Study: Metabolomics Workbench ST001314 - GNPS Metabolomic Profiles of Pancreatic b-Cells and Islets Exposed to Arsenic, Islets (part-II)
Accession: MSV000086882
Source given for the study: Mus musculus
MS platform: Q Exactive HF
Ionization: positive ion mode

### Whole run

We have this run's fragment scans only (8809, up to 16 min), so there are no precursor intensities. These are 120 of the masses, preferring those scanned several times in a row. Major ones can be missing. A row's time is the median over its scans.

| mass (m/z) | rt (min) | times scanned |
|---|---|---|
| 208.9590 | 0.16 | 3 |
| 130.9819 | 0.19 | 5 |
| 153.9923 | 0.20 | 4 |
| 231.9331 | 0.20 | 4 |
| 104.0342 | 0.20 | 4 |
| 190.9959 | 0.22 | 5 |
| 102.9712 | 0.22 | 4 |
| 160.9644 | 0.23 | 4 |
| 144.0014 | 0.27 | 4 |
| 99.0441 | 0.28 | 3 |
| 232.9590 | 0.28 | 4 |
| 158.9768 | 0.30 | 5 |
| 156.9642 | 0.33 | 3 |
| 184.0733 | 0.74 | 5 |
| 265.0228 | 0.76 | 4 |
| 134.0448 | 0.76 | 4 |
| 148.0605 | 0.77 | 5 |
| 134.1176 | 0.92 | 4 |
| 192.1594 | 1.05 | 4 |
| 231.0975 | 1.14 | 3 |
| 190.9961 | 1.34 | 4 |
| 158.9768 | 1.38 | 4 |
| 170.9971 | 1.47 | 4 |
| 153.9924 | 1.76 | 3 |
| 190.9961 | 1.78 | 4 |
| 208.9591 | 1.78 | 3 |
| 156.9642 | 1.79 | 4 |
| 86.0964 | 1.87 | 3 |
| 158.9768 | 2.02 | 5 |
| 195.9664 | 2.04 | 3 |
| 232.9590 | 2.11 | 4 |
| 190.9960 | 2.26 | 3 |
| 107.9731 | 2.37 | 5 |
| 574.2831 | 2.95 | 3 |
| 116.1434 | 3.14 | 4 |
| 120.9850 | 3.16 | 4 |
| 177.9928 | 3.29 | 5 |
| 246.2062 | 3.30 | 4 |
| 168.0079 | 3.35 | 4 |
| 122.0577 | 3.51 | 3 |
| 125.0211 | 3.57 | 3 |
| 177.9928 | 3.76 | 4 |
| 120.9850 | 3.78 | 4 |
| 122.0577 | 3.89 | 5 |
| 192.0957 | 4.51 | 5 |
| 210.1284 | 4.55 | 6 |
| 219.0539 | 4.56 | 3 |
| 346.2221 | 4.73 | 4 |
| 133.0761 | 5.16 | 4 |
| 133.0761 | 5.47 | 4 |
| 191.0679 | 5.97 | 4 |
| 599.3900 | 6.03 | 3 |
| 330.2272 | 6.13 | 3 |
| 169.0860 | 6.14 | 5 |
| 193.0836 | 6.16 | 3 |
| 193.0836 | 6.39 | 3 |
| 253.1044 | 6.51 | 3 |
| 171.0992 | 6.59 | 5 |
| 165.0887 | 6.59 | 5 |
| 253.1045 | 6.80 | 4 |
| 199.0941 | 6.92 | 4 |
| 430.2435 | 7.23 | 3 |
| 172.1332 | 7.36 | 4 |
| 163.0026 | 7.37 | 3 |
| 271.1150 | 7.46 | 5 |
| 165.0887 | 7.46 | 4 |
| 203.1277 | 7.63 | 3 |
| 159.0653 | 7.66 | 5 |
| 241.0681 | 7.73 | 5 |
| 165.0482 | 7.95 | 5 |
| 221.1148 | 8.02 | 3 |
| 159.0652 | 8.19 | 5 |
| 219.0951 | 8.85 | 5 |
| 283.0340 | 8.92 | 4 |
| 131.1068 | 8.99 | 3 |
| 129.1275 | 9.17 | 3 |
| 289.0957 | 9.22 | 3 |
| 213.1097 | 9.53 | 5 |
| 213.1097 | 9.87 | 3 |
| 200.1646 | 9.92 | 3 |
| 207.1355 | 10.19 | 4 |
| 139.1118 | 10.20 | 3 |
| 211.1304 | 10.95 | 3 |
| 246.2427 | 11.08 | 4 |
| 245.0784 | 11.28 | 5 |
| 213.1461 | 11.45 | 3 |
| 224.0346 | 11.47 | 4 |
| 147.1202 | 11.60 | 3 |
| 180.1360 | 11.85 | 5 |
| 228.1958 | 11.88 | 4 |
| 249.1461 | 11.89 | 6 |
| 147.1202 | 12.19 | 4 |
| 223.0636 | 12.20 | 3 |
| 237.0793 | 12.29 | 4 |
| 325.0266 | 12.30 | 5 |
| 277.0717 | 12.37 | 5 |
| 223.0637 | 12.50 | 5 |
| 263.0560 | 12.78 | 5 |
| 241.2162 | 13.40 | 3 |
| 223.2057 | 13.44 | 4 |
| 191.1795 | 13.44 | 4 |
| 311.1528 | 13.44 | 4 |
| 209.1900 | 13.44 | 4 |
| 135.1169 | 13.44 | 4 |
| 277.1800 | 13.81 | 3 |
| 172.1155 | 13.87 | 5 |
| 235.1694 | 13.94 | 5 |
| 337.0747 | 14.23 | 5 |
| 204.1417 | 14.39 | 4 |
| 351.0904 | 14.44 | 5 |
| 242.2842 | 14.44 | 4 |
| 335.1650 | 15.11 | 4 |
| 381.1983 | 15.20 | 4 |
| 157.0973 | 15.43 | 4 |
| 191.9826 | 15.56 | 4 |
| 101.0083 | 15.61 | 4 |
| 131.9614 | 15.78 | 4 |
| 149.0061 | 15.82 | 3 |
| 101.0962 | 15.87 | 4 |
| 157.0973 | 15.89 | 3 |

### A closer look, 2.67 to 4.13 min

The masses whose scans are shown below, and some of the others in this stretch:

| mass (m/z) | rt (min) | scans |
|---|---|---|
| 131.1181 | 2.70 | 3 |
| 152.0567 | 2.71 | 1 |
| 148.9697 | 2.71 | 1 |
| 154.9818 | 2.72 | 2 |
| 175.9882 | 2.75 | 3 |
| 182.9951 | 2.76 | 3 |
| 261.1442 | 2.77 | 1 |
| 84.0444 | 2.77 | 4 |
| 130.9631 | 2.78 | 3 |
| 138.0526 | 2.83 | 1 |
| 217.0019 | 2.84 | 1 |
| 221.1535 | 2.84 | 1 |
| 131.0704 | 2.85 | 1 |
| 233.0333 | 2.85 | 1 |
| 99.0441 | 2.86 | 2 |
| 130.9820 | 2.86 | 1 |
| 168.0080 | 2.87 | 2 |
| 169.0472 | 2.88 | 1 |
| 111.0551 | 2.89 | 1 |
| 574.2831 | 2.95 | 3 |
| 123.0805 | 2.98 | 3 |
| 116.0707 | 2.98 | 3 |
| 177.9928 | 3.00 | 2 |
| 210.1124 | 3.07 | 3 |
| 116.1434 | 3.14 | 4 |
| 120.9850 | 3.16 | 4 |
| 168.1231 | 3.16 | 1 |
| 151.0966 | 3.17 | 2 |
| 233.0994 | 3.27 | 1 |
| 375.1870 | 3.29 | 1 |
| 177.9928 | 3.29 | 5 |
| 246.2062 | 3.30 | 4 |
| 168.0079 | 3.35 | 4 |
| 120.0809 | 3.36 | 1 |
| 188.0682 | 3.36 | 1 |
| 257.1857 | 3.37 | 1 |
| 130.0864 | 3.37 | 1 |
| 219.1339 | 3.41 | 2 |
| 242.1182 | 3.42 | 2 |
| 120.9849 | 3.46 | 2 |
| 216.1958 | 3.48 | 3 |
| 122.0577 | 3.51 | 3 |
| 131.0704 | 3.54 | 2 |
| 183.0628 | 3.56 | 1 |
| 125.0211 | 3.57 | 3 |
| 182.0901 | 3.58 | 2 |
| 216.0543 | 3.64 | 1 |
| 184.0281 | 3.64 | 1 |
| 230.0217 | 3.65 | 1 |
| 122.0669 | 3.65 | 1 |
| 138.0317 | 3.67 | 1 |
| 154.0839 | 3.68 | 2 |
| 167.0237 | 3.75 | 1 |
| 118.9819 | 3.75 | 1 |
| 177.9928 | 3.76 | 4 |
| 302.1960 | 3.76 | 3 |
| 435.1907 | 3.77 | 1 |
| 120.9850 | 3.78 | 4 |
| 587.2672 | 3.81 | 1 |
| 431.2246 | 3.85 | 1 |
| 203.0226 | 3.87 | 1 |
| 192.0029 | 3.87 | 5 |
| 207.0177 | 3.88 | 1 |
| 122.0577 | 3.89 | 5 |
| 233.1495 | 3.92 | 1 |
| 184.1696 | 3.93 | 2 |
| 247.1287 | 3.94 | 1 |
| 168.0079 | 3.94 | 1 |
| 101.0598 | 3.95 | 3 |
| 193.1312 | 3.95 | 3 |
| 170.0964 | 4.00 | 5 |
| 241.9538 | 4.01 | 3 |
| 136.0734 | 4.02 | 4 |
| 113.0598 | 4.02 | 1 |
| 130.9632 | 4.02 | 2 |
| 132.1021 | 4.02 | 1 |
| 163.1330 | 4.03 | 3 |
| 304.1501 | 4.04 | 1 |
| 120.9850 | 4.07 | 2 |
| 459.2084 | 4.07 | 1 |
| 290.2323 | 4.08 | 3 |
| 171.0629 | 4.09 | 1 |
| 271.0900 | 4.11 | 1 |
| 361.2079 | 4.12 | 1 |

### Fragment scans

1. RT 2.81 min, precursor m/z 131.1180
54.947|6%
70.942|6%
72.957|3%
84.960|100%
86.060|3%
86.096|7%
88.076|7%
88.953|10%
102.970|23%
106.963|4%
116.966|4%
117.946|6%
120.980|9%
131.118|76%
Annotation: Reads as inorganic or metal-containing ion. (p = 0.80)

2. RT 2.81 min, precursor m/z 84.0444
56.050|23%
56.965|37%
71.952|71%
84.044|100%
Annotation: Ion formula C4H6NO+; adduct and structure open. Another ion of the same compound would help confirm this.

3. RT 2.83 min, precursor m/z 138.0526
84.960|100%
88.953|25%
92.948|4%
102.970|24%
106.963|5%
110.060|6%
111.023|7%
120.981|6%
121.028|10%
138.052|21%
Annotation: Best ion formula, uncertain: C5H9NNaO2+. Another ion of the same compound would help confirm this. Much of the strong signal is not assigned to this ion.

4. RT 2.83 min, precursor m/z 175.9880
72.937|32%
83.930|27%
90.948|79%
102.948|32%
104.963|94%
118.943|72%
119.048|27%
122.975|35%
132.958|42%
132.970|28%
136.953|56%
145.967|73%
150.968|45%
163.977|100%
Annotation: Reads as inorganic or metal-containing ion. (p = 0.80)

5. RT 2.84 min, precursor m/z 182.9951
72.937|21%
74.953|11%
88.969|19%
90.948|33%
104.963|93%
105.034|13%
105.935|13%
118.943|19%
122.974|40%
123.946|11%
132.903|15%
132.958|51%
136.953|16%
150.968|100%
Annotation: Reads as inorganic or metal-containing ion. (p = 0.80)

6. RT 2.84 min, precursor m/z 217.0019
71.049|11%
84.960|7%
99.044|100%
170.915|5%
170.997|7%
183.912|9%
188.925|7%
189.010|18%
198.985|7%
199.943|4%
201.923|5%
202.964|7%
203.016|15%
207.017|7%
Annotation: Not annotated.

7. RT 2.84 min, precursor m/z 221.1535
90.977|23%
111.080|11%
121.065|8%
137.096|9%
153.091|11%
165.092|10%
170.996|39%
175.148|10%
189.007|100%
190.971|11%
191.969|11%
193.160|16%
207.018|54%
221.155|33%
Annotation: Best ion formula, uncertain: C14H21O2+. The call may need more than this one scan. Much of the strong signal is not assigned to this ion.

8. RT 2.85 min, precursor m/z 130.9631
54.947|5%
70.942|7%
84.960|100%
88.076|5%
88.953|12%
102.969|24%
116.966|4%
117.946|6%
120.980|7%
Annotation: Reads as inorganic or metal-containing ion. (p = 0.80)

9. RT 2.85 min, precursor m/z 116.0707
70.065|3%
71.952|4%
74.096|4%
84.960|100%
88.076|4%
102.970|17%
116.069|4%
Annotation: Ion formula C5H10NO2+; adduct and structure open. Much of the strong signal is not assigned to this ion.

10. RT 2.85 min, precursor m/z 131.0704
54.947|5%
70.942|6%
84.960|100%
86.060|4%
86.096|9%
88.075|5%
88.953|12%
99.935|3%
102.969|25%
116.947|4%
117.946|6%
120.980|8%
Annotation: Best ion formula, uncertain: C6H11O3+. Another ion of the same compound would help confirm this. Much of the strong signal is not assigned to this ion.

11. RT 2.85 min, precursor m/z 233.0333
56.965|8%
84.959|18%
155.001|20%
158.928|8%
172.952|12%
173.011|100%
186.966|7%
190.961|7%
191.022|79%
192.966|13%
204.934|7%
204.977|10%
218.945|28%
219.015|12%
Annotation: Reads as inorganic or metal-containing ion. (p = 0.80)

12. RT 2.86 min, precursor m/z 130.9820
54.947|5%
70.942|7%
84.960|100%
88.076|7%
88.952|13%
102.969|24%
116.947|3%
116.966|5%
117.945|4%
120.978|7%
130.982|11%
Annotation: Reads as inorganic or metal-containing ion. (p = 0.80)

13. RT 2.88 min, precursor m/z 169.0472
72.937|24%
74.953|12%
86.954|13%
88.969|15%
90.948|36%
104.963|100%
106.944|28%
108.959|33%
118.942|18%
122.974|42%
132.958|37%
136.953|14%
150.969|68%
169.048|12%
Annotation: Reads as inorganic or metal-containing ion. (p = 0.80)

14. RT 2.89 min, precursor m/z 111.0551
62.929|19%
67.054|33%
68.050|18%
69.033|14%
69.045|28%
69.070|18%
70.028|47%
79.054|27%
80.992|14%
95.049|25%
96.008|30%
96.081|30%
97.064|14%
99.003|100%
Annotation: Precursor loses C2H2O to 69.045, HNCO to 68.050.

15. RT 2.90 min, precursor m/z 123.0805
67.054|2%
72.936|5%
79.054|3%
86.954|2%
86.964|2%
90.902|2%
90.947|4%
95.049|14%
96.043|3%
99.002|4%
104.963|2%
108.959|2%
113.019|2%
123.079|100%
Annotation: Precursor loses C2H4 to 95.049.

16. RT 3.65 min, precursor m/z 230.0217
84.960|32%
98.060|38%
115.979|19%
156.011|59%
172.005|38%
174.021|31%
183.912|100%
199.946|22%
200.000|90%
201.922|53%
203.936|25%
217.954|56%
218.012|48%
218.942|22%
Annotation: Not annotated.

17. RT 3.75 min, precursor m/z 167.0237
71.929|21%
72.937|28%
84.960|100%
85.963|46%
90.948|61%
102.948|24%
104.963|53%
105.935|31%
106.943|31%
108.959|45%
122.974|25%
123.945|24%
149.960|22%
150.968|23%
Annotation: Reads as inorganic or metal-containing ion. (p = 0.80)

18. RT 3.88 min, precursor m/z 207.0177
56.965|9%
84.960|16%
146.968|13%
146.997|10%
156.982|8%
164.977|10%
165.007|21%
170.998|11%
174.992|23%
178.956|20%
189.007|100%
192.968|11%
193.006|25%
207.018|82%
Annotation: Reads as metal adduct ion. (p = 0.66)

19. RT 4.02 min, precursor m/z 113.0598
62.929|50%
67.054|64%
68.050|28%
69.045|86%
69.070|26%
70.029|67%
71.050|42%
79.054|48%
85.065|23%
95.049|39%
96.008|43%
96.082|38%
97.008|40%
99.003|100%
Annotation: C6H9O2+; most likely C6H8O2 as [M+H]+. No structure assigned.

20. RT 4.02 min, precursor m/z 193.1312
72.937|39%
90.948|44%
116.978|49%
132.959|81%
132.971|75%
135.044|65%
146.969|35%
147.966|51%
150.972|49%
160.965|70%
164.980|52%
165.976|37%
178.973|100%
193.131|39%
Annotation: Reads as inorganic or metal-containing ion. (p = 0.80)

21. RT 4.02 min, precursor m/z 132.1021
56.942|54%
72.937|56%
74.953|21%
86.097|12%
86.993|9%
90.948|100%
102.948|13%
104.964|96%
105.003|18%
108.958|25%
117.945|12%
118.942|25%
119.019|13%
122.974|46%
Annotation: Reads as inorganic or metal-containing ion. (p = 0.80)

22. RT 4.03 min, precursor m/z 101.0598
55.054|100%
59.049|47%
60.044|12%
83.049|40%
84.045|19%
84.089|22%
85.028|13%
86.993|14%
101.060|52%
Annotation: Tentatively 5-valerolactone, O=C1CCCCO1 or a related isomer (C5H8O2, [M+H]+). (p = 0.54).
Peak formulas, by exact mass:
55.054: C4H7+
59.049: C3H7O+
83.049: C5H7O+
85.028: C4H5O2+
101.060: C5H9O2+ (precursor)
Possible structures for C5H8O2 [M+H]+ (probability):
5-valerolactone, O=C1CCCCO1 0.30
Gamma-Valerolactone, CC1CCC(=O)O1 0.06
4-pentenoic acid, C=CCCC(=O)O 0.04
other 0.60

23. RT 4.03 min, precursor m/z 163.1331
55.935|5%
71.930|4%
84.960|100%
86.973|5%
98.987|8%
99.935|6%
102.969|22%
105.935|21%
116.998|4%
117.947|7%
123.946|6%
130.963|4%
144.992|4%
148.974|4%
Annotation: Reads as inorganic or metal-containing ion. (p = 0.80)

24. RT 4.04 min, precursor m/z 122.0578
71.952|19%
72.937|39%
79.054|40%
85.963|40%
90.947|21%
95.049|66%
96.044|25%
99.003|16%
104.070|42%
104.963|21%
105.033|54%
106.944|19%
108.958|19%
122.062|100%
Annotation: No confident match or formula.

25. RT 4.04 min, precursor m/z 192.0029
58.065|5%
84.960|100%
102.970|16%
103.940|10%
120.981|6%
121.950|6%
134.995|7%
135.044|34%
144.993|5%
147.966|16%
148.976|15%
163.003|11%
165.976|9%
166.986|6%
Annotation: Reads as inorganic or metal-containing ion. (p = 0.80)

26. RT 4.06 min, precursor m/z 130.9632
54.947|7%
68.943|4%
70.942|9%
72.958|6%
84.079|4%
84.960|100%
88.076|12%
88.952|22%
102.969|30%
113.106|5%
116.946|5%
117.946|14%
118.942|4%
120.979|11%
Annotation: Reads as inorganic or metal-containing ion. (p = 0.80)

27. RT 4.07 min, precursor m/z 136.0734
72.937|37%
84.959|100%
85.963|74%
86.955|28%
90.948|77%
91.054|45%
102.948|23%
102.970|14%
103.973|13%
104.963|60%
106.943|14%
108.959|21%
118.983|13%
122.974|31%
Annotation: Reads as inorganic or metal-containing ion. (p = 0.80)

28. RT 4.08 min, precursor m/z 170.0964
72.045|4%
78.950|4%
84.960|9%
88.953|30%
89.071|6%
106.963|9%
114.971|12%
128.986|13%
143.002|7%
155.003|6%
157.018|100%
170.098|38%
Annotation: Best ion formula, uncertain: C12H12N+. Much of the strong signal is not assigned to this ion.

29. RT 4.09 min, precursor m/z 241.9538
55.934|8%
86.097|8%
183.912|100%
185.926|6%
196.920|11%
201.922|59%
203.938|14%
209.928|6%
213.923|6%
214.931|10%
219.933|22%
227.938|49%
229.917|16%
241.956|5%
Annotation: Reads as inorganic or metal-containing ion. (p = 0.80)

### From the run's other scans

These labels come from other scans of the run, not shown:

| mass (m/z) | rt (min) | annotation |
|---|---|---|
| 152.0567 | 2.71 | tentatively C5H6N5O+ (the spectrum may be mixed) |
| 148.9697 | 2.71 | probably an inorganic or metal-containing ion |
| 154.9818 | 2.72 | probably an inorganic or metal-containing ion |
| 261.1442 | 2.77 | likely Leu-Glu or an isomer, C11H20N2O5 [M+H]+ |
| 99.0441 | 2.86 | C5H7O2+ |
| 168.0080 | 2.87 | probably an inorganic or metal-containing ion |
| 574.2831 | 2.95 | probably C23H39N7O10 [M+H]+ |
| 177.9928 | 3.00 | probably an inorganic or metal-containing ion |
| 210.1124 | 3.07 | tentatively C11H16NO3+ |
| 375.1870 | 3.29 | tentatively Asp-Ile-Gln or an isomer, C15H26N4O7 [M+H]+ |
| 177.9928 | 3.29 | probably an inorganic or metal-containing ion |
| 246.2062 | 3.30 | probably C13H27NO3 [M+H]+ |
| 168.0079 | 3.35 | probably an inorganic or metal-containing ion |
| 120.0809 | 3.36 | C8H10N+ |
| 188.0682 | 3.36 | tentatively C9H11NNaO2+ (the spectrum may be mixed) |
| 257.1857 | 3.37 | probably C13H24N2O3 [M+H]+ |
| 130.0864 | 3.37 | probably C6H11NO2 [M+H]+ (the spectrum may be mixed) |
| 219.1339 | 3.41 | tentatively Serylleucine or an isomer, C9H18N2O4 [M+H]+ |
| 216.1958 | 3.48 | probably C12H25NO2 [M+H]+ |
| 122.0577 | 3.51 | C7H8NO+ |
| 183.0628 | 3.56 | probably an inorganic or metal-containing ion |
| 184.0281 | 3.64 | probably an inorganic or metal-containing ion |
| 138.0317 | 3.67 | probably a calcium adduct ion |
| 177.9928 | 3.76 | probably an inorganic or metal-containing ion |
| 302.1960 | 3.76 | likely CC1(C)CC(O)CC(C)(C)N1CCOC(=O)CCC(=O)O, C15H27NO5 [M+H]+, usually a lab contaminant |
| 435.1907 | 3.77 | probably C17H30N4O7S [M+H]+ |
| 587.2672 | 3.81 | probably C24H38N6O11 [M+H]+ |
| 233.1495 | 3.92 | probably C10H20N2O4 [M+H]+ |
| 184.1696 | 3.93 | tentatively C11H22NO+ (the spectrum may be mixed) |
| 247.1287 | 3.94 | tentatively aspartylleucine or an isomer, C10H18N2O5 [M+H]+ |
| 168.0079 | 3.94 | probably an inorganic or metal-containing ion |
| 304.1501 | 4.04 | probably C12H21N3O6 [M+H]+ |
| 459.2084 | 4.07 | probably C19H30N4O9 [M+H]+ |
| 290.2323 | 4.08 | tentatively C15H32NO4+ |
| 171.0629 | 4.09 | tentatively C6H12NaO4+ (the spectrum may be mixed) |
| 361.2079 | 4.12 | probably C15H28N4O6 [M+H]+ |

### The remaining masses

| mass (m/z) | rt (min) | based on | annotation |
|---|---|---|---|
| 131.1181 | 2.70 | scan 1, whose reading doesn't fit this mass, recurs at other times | unassigned (perhaps background, or a peak's tail) |
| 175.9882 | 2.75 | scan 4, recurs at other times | probably an inorganic or metal-containing ion (perhaps background, or a peak's tail) |
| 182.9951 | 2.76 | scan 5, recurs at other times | probably an inorganic or metal-containing ion (perhaps background, or a peak's tail) |
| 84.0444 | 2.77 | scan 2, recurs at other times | probably C4H6NO+ (perhaps background, or a peak's tail) |
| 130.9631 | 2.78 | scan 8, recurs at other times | probably an inorganic or metal-containing ion (perhaps background, or a peak's tail) |
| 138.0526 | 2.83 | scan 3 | tentatively C5H9NNaO2+ (the spectrum may be mixed) |
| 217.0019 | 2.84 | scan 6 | unassigned |
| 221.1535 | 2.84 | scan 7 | tentatively C14H21O2+ (the spectrum may be mixed) |
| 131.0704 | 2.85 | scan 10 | tentatively C6H11O3+ (the spectrum may be mixed) |
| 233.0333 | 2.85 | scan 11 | probably an inorganic or metal-containing ion |
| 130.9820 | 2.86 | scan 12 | probably an inorganic or metal-containing ion |
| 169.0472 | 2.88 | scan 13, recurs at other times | probably an inorganic or metal-containing ion (perhaps background, or a peak's tail) |
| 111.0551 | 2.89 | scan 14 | unassigned |
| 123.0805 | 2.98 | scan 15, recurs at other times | unassigned (perhaps background, or a peak's tail) |
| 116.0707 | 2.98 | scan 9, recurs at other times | probably C5H10NO2+ (the spectrum may be mixed) (perhaps background, or a peak's tail) |
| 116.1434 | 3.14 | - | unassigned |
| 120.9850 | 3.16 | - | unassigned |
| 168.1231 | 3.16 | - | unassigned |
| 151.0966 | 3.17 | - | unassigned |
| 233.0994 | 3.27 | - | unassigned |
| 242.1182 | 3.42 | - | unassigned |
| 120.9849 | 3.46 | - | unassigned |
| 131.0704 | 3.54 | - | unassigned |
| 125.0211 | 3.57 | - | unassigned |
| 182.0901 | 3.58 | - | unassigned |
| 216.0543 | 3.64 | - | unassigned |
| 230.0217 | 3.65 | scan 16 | unassigned |
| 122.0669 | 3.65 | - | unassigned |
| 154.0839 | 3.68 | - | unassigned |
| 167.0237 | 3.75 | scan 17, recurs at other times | probably an inorganic or metal-containing ion (perhaps background, or a peak's tail) |
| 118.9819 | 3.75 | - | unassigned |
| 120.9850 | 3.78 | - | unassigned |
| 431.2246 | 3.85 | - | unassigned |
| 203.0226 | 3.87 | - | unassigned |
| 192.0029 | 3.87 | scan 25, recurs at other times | probably an inorganic or metal-containing ion (perhaps background, or a peak's tail) |
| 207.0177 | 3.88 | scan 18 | probably a metal adduct ion |
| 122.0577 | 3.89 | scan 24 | unassigned |
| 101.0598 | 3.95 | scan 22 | tentatively 5-valerolactone or an isomer, C5H8O2 [M+H]+ |
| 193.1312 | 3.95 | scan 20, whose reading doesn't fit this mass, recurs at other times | unassigned (perhaps background, or a peak's tail) |
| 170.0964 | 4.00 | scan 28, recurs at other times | tentatively C12H12N+ (the spectrum may be mixed) (perhaps background, or a peak's tail) |
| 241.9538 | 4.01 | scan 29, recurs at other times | probably an inorganic or metal-containing ion (perhaps background, or a peak's tail) |
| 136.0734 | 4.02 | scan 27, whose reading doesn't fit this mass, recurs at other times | unassigned (perhaps background, or a peak's tail) |
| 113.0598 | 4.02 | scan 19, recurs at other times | probably C6H8O2 [M+H]+ (perhaps background, or a peak's tail) |
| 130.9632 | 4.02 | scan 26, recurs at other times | probably an inorganic or metal-containing ion (perhaps background, or a peak's tail) |
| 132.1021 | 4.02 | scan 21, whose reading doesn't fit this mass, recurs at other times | unassigned (perhaps background, or a peak's tail) |
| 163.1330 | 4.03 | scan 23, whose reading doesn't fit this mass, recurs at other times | unassigned (perhaps background, or a peak's tail) |
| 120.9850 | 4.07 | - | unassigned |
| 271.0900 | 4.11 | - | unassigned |